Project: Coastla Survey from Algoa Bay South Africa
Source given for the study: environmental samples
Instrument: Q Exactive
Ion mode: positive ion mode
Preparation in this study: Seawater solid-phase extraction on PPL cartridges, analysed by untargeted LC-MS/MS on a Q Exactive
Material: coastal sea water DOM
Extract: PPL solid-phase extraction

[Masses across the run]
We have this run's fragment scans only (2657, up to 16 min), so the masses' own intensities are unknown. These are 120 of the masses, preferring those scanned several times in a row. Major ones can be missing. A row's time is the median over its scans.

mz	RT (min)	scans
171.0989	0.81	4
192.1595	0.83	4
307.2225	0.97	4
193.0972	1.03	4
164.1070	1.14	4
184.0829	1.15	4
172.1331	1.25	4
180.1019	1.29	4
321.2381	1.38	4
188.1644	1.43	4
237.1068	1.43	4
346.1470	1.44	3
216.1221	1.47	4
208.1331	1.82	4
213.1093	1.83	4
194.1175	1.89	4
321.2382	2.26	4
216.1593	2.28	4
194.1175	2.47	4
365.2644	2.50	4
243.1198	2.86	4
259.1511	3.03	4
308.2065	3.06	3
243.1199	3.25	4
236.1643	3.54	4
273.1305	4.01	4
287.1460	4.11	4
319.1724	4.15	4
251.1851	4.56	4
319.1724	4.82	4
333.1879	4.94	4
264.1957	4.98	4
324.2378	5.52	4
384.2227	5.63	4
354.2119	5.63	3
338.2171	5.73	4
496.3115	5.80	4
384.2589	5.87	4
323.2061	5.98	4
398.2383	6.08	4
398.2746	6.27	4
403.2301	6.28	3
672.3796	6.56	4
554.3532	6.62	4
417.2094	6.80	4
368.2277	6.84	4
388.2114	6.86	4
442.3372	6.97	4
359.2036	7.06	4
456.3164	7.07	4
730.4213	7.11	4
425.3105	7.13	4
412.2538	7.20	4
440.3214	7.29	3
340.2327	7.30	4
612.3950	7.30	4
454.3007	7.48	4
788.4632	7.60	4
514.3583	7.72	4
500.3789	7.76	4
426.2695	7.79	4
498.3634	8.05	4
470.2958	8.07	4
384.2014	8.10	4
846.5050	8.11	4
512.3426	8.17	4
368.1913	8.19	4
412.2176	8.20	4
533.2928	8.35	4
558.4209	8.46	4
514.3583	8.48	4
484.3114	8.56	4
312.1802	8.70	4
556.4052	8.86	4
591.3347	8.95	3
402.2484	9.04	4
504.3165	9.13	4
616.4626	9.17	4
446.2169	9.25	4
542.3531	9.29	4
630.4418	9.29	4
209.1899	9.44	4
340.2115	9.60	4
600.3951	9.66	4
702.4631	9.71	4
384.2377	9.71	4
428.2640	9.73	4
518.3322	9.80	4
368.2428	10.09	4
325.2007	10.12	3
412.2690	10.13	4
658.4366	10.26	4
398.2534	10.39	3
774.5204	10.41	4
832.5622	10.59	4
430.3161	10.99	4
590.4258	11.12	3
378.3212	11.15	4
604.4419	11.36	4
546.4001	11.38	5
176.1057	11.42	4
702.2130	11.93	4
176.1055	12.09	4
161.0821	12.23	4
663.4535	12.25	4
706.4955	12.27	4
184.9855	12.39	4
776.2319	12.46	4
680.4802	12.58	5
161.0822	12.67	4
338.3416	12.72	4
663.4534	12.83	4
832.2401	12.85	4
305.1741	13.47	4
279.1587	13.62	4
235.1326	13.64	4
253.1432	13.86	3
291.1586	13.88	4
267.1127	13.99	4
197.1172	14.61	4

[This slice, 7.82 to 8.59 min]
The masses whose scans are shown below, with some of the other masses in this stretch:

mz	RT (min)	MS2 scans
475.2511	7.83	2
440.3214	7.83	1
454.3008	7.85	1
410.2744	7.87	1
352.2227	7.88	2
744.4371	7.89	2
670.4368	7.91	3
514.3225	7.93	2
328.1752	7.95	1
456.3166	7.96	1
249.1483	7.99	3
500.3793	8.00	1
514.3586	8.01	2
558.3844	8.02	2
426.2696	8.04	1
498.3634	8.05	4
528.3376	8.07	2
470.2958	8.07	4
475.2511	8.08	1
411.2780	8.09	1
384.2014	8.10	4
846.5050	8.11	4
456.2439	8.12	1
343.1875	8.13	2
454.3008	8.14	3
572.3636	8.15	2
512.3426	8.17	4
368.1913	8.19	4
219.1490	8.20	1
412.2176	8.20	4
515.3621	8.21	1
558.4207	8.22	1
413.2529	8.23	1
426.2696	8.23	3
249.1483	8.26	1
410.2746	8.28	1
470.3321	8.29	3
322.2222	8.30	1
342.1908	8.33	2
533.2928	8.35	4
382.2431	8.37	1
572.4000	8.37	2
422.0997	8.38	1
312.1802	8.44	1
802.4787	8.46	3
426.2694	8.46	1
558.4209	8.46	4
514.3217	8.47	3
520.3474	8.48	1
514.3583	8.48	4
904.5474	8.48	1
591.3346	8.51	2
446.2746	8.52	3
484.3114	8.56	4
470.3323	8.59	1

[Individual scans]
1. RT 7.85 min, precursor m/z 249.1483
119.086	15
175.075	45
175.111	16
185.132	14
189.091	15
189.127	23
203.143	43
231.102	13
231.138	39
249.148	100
C15H21O3+; most likely C15H20O3 as [M+H]+. No structure assigned. Class: Prenol lipids.
Peak assignments: 249.148 C15H21O3+ precursor; 231.138 C15H19O2+ loss of H2O; 203.143 C14H19O+ loss of CH2O2; 189.127 C13H17O+ loss of C2H4O2; 189.091 C12H13O2+ loss of C3H8O; 185.132 C14H17+ loss of CH2O2 + H2O; 175.111 C12H15O+ loss of C3H6O2; 175.075 C11H11O2+ loss of C4H10O; 119.086 C9H11+ loss of C6H10O3

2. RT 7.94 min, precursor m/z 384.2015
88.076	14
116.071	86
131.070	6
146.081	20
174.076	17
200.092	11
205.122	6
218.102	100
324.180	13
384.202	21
Composition C19H30NO7+; not identified further.
Peak assignments: 384.202 C19H30NO7+ precursor; 324.180 C17H26NO5+ loss of C2H4O2; 218.102 C9H16NO5+ loss of C10H14O2; 205.122 C13H17O2+ loss of C6H13NO5; 200.092 C9H14NO4+ loss of C10H16O3; 174.076 C7H12NO4+; 146.081 C6H12NO3+; 131.070 C6H11O3+; 116.071 C5H10NO2+; 88.076 C4H10NO+

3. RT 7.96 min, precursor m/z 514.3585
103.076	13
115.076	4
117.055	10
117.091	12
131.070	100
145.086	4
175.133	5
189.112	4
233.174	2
C24H52NO10+; most likely C24H48O10 as [M+NH4]+. No structure assigned. Class: Organooxygen compounds.
Possible structures for C24H48O10 [M+NH4]+ (probability): CC(O)COC(C)COC(C)COC(C)COC(C)COC(C)COC(C)COC(C)C(=O)O (in silico), p=0.13; CC(O)COC(C)COC(C)COC(C)COC(C)COC(C)COC(C)COCCC(=O)O, p=0.10; CC(O)COC(C)COC(C)COC(C)C(=O)OC(C)COC(C)COC(C)COC(C)CO, p=0.04; none of these, p=0.73
Peak assignments: 189.112 C9H17O4+; 175.133 C9H19O3+; 131.070 C6H11O3+; 117.091 C6H13O2+; 117.055 C5H9O3+; 103.076 C5H11O2+

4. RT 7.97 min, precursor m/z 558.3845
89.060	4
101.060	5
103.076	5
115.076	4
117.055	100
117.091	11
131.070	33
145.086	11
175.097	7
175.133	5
C26H56NO11+; most likely C26H52O11 as [M+NH4]+. No structure assigned.
Possible structures for C26H52O11 [M+NH4]+ (probability): CC(O)COC(C)COC(C)COC(C)COC(C)COC(C)COC(C)COC(C)COCC(=O)O (in silico), p=0.09; CC(CO)OCC(C)OCC(C)OCC(C)OCC(C)OCC(C)OCC(C)OCC(C)OCC(=O)O (in silico), p=0.03; none of these, p=0.88
Peak assignments: 175.133 C9H19O3+; 175.097 C8H15O4+; 145.086 C7H13O3+; 131.070 C6H11O3+; 117.091 C6H13O2+; 117.055 C5H9O3+; 103.076 C5H11O2+; 101.060 C5H9O2+

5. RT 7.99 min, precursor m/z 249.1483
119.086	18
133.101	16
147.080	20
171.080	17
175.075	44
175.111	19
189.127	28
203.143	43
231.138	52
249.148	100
Composition C15H21O3+; not identified further.
Peak assignments: 249.148 C15H21O3+ precursor; 231.138 C15H19O2+ loss of H2O; 203.143 C14H19O+ loss of CH2O2; 189.127 C13H17O+ loss of C2H4O2; 175.111 C12H15O+ loss of C3H6O2; 175.075 C11H11O2+ loss of C4H10O; 171.080 C12H11O+; 147.080 C10H11O+ loss of C5H10O2; 133.101 C10H13+ loss of C5H8O3; 119.086 C9H11+ loss of C6H10O3

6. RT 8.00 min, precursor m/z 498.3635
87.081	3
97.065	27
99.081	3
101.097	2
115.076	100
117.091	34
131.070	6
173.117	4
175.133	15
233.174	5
C24H52NO9+; most likely C24H48O9 as [M+NH4]+. No structure assigned.
Peak assignments: 233.174 C12H25O4+; 175.133 C9H19O3+; 173.117 C9H17O3+; 131.070 C6H11O3+; 117.091 C6H13O2+; 115.076 C6H11O2+; 97.065 C6H9O+

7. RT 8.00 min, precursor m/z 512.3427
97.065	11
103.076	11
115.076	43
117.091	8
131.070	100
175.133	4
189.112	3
Best ion formula, uncertain: C24H50NO10+.
Peak assignments: 175.133 C9H19O3+; 131.070 C6H11O3+; 117.091 C6H13O2+; 115.076 C6H11O2+; 103.076 C5H11O2+; 97.065 C6H9O+

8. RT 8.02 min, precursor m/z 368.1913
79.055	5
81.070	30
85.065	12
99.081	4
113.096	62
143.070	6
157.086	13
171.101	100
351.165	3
C15H30NO9+; most likely C15H26O9 as [M+NH4]+. No structure assigned.
Possible structures for C15H26O9 [M+NH4]+ (probability): 2,2-bis(ethoxycarbonyloxymethyl)butyl ethyl carbonate, CCOC(=O)OCC(CC)(COC(=O)OCC)COC(=O)OCC, p=0.15; none of these, p=0.85
Peak assignments: 171.101 C9H15O3+ loss of C6H15NO6; 157.086 C8H13O3+; 143.070 C7H11O3+; 113.096 C7H13O+; 99.081 C6H11O+; 85.065 C5H9O+; 81.070 C6H9+; 79.055 C6H7+

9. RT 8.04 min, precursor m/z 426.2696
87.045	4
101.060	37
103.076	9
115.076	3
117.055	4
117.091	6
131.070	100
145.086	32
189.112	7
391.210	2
C19H40NO9+; most likely C19H36O9 as [M+NH4]+. No structure assigned.
Peak assignments: 189.112 C9H17O4+; 145.086 C7H13O3+; 131.070 C6H11O3+; 117.091 C6H13O2+; 103.076 C5H11O2+; 101.060 C5H9O2+; 87.045 C4H7O2+

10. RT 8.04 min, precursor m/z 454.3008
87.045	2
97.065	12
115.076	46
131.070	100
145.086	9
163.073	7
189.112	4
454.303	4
Tentative formulas, best first: C21H44NO9+, score 0.79. Top candidate: [M+NH4]+ of C21H40O9. Assuming C21H44NO9+: peaks explained: 145.086 C7H13O3+, 131.070 C6H11O3+, 115.076 C6H11O2+, 97.065 C6H9O+.

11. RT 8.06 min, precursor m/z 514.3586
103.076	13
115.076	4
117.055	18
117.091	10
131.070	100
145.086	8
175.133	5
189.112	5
C24H52NO10+; most likely C24H48O10 as [M+NH4]+. No structure assigned. Class: Organooxygen compounds.
Possible structures for C24H48O10 [M+NH4]+ (probability): CC(O)COC(C)COC(C)COC(C)COC(C)COC(C)COC(C)COC(C)C(=O)O (in silico), p=0.13; CC(O)COC(C)COC(C)COC(C)COC(C)COC(C)COC(C)COCCC(=O)O, p=0.10; CC(O)COC(C)COC(C)COC(C)C(=O)OC(C)COC(C)COC(C)COC(C)CO, p=0.04; none of these, p=0.73
Peak assignments: 189.112 C9H17O4+; 175.133 C9H19O3+; 145.086 C7H13O3+; 131.070 C6H11O3+; 117.091 C6H13O2+; 117.055 C5H9O3+; 115.076 C6H11O2+; 103.076 C5H11O2+

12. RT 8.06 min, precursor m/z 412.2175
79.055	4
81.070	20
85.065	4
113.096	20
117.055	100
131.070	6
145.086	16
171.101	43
C17H34NO10+; most likely C17H30O10 as [M+NH4]+. No structure assigned.
Peak assignments: 171.101 C9H15O3+; 145.086 C7H13O3+; 131.070 C6H11O3+; 117.055 C5H9O3+; 113.096 C7H13O+; 85.065 C5H9O+; 81.070 C6H9+

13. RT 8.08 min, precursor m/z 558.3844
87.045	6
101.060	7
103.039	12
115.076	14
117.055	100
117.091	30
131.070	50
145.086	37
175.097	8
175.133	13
C26H56NO11+; most likely C26H52O11 as [M+NH4]+. No structure assigned.
Possible structures for C26H52O11 [M+NH4]+ (probability): CC(O)COC(C)COC(C)COC(C)COC(C)COC(C)COC(C)COC(C)COCC(=O)O (in silico), p=0.09; CC(CO)OCC(C)OCC(C)OCC(C)OCC(C)OCC(C)OCC(C)OCC(C)OCC(=O)O (in silico), p=0.03; none of these, p=0.88
Peak assignments: 175.133 C9H19O3+; 175.097 C8H15O4+; 145.086 C7H13O3+; 131.070 C6H11O3+; 117.091 C6H13O2+; 117.055 C5H9O3+; 115.076 C6H11O2+; 103.039 C4H7O3+; 101.060 C5H9O2+; 87.045 C4H7O2+

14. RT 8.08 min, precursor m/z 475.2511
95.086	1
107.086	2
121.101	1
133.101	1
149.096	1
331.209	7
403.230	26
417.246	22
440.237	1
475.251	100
C21H40NaO10+; most likely C21H40O10 as [M+Na]+. No structure assigned. A better scan would help confirm this.
Peak assignments: 475.251 C21H40NaO10+ precursor; 417.246 C19H38NaO8+ loss of C2H2O2; 403.230 C18H36NaO8+ loss of C3H4O2; 331.209 C15H32NaO6+ loss of C6H8O4; 149.096 C10H13O+; 133.101 C10H13+; 121.101 C9H13+; 107.086 C8H11+; 95.086 C7H11+

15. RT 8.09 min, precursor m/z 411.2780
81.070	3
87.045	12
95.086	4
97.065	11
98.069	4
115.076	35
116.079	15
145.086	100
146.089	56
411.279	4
Low-mass fragments fit 145.086 C7H13O3+, 115.076 C6H11O2+, 97.065 C6H9O+, 87.045 C4H7O2+.

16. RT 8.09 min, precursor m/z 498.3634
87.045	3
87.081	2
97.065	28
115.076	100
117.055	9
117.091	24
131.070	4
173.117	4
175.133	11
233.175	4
C24H52NO9+; most likely C24H48O9 as [M+NH4]+. No structure assigned.
Peak assignments: 175.133 C9H19O3+; 173.117 C9H17O3+; 131.070 C6H11O3+; 117.091 C6H13O2+; 117.055 C5H9O3+; 115.076 C6H11O2+; 97.065 C6H9O+

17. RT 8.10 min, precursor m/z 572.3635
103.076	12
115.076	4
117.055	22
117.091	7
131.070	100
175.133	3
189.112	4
C26H54NO12+; most likely C26H50O12 as [M+NH4]+. No structure assigned.
Peak assignments: 131.070 C6H11O3+; 117.091 C6H13O2+; 117.055 C5H9O3+; 103.076 C5H11O2+

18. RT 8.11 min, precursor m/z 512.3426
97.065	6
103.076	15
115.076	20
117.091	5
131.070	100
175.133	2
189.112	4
Best ion formula, uncertain: C24H50NO10+.
Peak assignments: 131.070 C6H11O3+; 117.091 C6H13O2+; 115.076 C6H11O2+; 103.076 C5H11O2+; 97.065 C6H9O+

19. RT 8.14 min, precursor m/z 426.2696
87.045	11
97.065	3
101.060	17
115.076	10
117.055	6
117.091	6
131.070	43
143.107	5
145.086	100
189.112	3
C19H40NO9+; most likely C19H36O9 as [M+NH4]+. No structure assigned.
Peak assignments: 145.086 C7H13O3+; 143.107 C8H15O2+; 131.070 C6H11O3+; 117.091 C6H13O2+; 117.055 C5H9O3+; 115.076 C6H11O2+; 101.060 C5H9O2+; 87.045 C4H7O2+

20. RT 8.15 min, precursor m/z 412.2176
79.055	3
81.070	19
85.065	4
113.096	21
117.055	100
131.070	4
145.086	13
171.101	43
C17H34NO10+; most likely C17H30O10 as [M+NH4]+. No structure assigned.
Peak assignments: 171.101 C9H15O3+; 145.086 C7H13O3+; 117.055 C5H9O3+; 113.096 C7H13O+; 85.065 C5H9O+; 81.070 C6H9+

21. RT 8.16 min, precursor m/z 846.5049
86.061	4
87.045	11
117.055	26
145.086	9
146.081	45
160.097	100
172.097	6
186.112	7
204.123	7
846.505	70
Low-mass fragments fit 172.097 C8H14NO3+, 160.097 C7H14NO3+, 146.081 C6H12NO3+, 145.086 C7H13O3+, 117.055 C5H9O3+, 87.045 C4H7O2+.

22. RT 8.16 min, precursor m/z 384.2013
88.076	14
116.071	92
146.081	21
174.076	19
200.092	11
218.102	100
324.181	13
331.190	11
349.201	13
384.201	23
C19H30NO7+; most likely C19H29NO7 as [M+H]+. No structure assigned.
Peak assignments: 384.201 C19H30NO7+ precursor; 324.181 C17H26NO5+ loss of C2H4O2; 218.102 C9H16NO5+ loss of C10H14O2; 200.092 C9H14NO4+ loss of C10H16O3; 174.076 C7H12NO4+; 146.081 C6H12NO3+; 116.071 C5H10NO2+; 88.076 C4H10NO+

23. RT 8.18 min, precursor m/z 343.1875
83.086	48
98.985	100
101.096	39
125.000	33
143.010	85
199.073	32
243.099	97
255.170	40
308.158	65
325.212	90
Tentatively bis(2-butoxyethyl) 2-hydroxyethyl phosphate, CCCCOCCOP(=O)(OCCO)OCCOCCCC or a related isomer (C14H31O7P, [M+H]+).
Possible structures for C14H31O7P [M+H]+ (probability): bis(2-butoxyethyl) 2-hydroxyethyl phosphate, CCCCOCCOP(=O)(OCCO)OCCOCCCC, p=0.22; none of these, p=0.78
Peak assignments: 243.099 C8H20O6P+ loss of C6H12O; 199.073 C6H16O5P+ loss of C8H16O2; 143.010 C2H8O5P+; 125.000 C2H6O4P+; 101.096 C6H13O+; 98.985 H4O4P+; 83.086 C6H11+

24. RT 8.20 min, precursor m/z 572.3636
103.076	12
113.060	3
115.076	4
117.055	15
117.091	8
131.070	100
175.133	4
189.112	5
C26H54NO12+; most likely C26H50O12 as [M+NH4]+. No structure assigned.
Peak assignments: 189.112 C9H17O4+; 131.070 C6H11O3+; 117.091 C6H13O2+; 117.055 C5H9O3+; 103.076 C5H11O2+

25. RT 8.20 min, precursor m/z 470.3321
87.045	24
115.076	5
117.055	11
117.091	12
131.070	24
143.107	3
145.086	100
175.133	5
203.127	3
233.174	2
C22H48NO9+; most likely C22H44O9 as [M+NH4]+. No structure assigned.
Peak assignments: 175.133 C9H19O3+; 145.086 C7H13O3+; 131.070 C6H11O3+; 117.091 C6H13O2+; 117.055 C5H9O3+; 115.076 C6H11O2+; 87.045 C4H7O2+

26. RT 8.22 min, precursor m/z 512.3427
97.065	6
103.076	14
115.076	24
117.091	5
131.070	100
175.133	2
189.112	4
Best ion formula, uncertain: C24H50NO10+.
Peak assignments: 131.070 C6H11O3+; 117.091 C6H13O2+; 115.076 C6H11O2+; 103.076 C5H11O2+; 97.065 C6H9O+

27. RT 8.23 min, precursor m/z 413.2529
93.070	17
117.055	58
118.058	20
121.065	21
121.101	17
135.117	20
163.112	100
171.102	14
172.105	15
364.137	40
C22H37O7+; most likely C22H36O7 as [M+H]+. No structure assigned.
Peak assignments: 171.102 C9H15O3+; 163.112 C11H15O+; 135.117 C10H15+; 121.101 C9H13+; 121.065 C8H9O+; 117.055 C5H9O3+; 93.070 C7H9+

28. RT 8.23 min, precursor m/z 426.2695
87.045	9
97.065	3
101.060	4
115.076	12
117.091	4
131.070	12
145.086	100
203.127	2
C19H40NO9+; most likely C19H36O9 as [M+NH4]+. No structure assigned.
Peak assignments: 145.086 C7H13O3+; 131.070 C6H11O3+; 115.076 C6H11O2+; 87.045 C4H7O2+

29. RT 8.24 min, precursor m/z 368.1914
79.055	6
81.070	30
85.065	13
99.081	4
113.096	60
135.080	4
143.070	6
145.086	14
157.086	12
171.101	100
C15H30NO9+; most likely C15H26O9 as [M+NH4]+. No structure assigned.
Possible structures for C15H26O9 [M+NH4]+ (probability): 2,2-bis(ethoxycarbonyloxymethyl)butyl ethyl carbonate, CCOC(=O)OCC(CC)(COC(=O)OCC)COC(=O)OCC, p=0.15; none of these, p=0.85
Peak assignments: 171.101 C9H15O3+ loss of C6H15NO6; 157.086 C8H13O3+; 145.086 C7H13O3+; 143.070 C7H11O3+; 135.080 C9H11O+; 113.096 C7H13O+; 99.081 C6H11O+; 85.065 C5H9O+; 81.070 C6H9+; 79.055 C6H7+

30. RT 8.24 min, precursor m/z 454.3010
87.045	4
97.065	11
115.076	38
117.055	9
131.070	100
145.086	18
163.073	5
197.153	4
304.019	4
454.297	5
Tentative formulas, best first: C21H44NO9+, score 0.83. Top candidate: [M+NH4]+ of C21H40O9. Assuming C21H44NO9+: assigned product ions: 197.153 C12H21O2+, 145.086 C7H13O3+, 131.070 C6H11O3+, 117.055 C5H9O3+, 115.076 C6H11O2+, 97.065 C6H9O+.

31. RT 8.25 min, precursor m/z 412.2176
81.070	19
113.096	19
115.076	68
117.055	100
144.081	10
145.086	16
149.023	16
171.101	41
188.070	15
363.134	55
C17H34NO10+; most likely C17H30O10 as [M+NH4]+. No structure assigned. A better scan would help confirm this.
Peak assignments: 188.070 C11H10NO2+; 171.101 C9H15O3+; 149.023 C8H5O3+; 145.086 C7H13O3+; 117.055 C5H9O3+; 115.076 C6H11O2+; 113.096 C7H13O+; 81.070 C6H9+

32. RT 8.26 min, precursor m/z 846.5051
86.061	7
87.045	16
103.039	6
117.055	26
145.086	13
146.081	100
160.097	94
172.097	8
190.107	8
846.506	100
Low-mass fragments fit 172.097 C8H14NO3+, 160.097 C7H14NO3+, 146.081 C6H12NO3+, 145.086 C7H13O3+, 117.055 C5H9O3+, 103.039 C4H7O3+, 86.061 C4H8NO+.

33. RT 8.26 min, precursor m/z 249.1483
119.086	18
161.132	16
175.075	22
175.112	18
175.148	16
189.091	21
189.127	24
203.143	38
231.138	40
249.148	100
Composition C15H21O3+; not identified further.
Peak assignments: 249.148 C15H21O3+ precursor; 231.138 C15H19O2+ loss of H2O; 203.143 C14H19O+ loss of CH2O2; 189.127 C13H17O+ loss of C2H4O2; 189.091 C12H13O2+ loss of C3H8O; 175.148 C13H19+ loss of C2H2O3; 175.112 C12H15O+ loss of C3H6O2; 175.075 C11H11O2+ loss of C4H10O; 161.132 C12H17+ loss of C3H4O3; 119.086 C9H11+ loss of C6H10O3

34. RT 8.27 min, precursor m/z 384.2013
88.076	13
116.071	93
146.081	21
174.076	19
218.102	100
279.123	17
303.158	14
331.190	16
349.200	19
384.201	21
Best ion formula, uncertain: C19H30NO7+.
Peak assignments: 384.201 C19H30NO7+ precursor; 303.158 C18H23O4+; 279.123 C15H19O5+ loss of C4H11NO2; 218.102 C9H16NO5+ loss of C10H14O2; 174.076 C7H12NO4+; 146.081 C6H12NO3+; 116.071 C5H10NO2+; 88.076 C4H10NO+

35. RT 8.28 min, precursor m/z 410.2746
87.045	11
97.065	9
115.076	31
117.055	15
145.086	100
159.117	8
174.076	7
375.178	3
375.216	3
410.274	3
Tentative formulas, best first: C19H40NO8+, score 0.83. Top candidate: [M+NH4]+ of C19H36O8. Assuming C19H40NO8+: assigned product ions: 174.076 C7H12NO4+, 159.117 C12H15+, 145.086 C7H13O3+, 117.055 C5H9O3+, 115.076 C6H11O2+, 97.065 C6H9O+, 87.045 C4H7O2+.

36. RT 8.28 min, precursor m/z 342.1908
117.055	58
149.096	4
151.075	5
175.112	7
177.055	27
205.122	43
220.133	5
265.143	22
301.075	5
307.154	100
C17H28NO6+; most likely C17H24O6 as [M+NH4]+. No structure assigned.
Peak assignments: 307.154 C17H23O5+ loss of H2O + NH3; 265.143 C15H21O4+ loss of C2H7NO2; 220.133 C13H18NO2+ loss of C4H10O4; 205.122 C13H17O2+ loss of C4H11NO4; 177.055 C10H9O3+; 175.112 C12H15O+ loss of C5H13NO5; 151.075 C9H11O2+ loss of C8H17NO4; 149.096 C10H13O+ loss of C7H15NO5; 117.055 C5H9O3+

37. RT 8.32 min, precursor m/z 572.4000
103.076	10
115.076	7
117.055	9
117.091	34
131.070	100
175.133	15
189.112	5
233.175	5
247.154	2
C27H58NO11+; most likely C27H54O11 as [M+NH4]+. No structure assigned. Class: Organooxygen compounds.
Possible structures for C27H54O11 [M+NH4]+ (probability): CC(O)COC(C)COC(C)COC(C)COC(C)COC(C)COC(C)COC(C)COC(C)C(=O)O (in silico), p=0.21; CC(O)COC(C)COC(C)COC(C)C(=O)OC(C)COC(C)COC(C)COC(C)COC(C)CO, p=0.06; CC(O)COC(C)COC(C)COC(C)COC(C)COC(C)COC(C)COC(C)COCCC(=O)O, p=0.04; none of these, p=0.69
Peak assignments: 233.175 C12H25O4+; 189.112 C9H17O4+; 175.133 C9H19O3+; 131.070 C6H11O3+; 117.091 C6H13O2+; 117.055 C5H9O3+; 115.076 C6H11O2+; 103.076 C5H11O2+

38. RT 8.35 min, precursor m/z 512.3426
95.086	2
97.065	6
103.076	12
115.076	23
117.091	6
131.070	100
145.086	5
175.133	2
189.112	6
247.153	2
Best ion formula, uncertain: C24H50NO10+.
Peak assignments: 189.112 C9H17O4+; 145.086 C7H13O3+; 131.070 C6H11O3+; 117.091 C6H13O2+; 115.076 C6H11O2+; 103.076 C5H11O2+; 97.065 C6H9O+

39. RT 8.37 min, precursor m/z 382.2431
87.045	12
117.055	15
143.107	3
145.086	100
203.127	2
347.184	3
C17H36NO8+; most likely C17H32O8 as [M+NH4]+. No structure assigned.
Peak assignments: 145.086 C7H13O3+; 117.055 C5H9O3+; 87.045 C4H7O2+

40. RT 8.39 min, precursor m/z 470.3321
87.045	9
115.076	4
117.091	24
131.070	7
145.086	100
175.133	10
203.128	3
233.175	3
C22H48NO9+; most likely C22H44O9 as [M+NH4]+. No structure assigned.
Peak assignments: 175.133 C9H19O3+; 145.086 C7H13O3+; 131.070 C6H11O3+; 117.091 C6H13O2+; 87.045 C4H7O2+

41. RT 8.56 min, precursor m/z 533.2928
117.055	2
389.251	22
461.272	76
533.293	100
C24H46NaO11+; most likely C24H46O11 as [M+Na]+. No structure assigned.
Peak assignments: 533.293 C24H46NaO11+ precursor; 461.272 C21H42NaO9+ loss of C3H4O2; 389.251 C18H38NaO7+ loss of C6H8O4

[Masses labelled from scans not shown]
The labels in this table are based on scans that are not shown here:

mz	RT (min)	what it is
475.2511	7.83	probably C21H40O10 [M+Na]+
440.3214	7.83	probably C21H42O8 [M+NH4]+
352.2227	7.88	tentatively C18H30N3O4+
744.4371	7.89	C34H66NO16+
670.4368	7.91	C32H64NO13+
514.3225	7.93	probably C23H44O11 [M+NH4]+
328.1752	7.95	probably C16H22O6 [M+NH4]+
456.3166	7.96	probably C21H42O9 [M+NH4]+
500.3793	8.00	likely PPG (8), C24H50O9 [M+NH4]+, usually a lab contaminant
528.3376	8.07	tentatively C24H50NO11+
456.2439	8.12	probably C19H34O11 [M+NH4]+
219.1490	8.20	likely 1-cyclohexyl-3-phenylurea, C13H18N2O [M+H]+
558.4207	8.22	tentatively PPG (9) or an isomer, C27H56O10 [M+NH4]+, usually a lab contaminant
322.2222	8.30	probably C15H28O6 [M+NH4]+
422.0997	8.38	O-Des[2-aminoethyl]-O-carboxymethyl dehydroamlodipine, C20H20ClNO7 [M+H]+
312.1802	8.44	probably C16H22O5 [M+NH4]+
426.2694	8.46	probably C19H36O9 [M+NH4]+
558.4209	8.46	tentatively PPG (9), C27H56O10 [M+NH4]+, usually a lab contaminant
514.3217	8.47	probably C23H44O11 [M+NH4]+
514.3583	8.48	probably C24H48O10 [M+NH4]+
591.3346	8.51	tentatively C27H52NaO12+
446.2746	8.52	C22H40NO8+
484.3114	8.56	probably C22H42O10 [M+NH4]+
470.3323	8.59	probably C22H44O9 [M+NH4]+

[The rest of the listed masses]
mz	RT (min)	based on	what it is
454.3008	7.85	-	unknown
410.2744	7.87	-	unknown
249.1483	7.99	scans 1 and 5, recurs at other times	probably C15H20O3 [M+H]+ (perhaps background, or a peak's tail)
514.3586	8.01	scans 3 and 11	probably C24H48O10 [M+NH4]+
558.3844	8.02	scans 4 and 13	probably C26H52O11 [M+NH4]+
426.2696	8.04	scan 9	probably C19H36O9 [M+NH4]+
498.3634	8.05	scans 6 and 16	probably C24H48O9 [M+NH4]+
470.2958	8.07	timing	probably [M+NH4]+ of the molecule that gives 475.2511 (C21H40O10)
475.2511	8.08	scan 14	probably C21H40O10 [M+Na]+
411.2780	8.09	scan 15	unknown
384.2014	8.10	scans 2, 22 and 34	probably C19H29NO7 [M+H]+
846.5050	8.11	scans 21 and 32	unknown
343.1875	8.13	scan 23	tentatively bis(2-butoxyethyl) 2-hydroxyethyl phosphate or an isomer, C14H31O7P [M+H]+, usually a lab contaminant
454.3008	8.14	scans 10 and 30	unknown
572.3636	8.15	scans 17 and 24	probably C26H50O12 [M+NH4]+
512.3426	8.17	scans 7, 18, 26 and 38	tentatively C24H50NO10+
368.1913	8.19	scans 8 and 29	probably C15H26O9 [M+NH4]+
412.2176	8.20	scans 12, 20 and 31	probably C17H30O10 [M+NH4]+
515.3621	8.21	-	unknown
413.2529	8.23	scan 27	probably C22H36O7 [M+H]+
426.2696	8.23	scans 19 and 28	probably C19H36O9 [M+NH4]+
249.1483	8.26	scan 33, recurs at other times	C15H21O3+ (perhaps background, or a peak's tail)
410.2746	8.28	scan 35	unknown
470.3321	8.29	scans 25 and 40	probably C22H44O9 [M+NH4]+
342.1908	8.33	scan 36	probably C17H24O6 [M+NH4]+
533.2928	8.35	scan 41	probably C24H46O11 [M+Na]+
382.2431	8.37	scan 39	probably C17H32O8 [M+NH4]+
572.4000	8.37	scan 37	probably C27H54O11 [M+NH4]+
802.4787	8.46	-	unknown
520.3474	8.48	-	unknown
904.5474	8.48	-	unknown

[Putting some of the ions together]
- At 8.08 min, 2 masses probably come from one molecule, C21H40O10: 475.2511 [M+Na]+ and 470.2958 [M+NH4]+.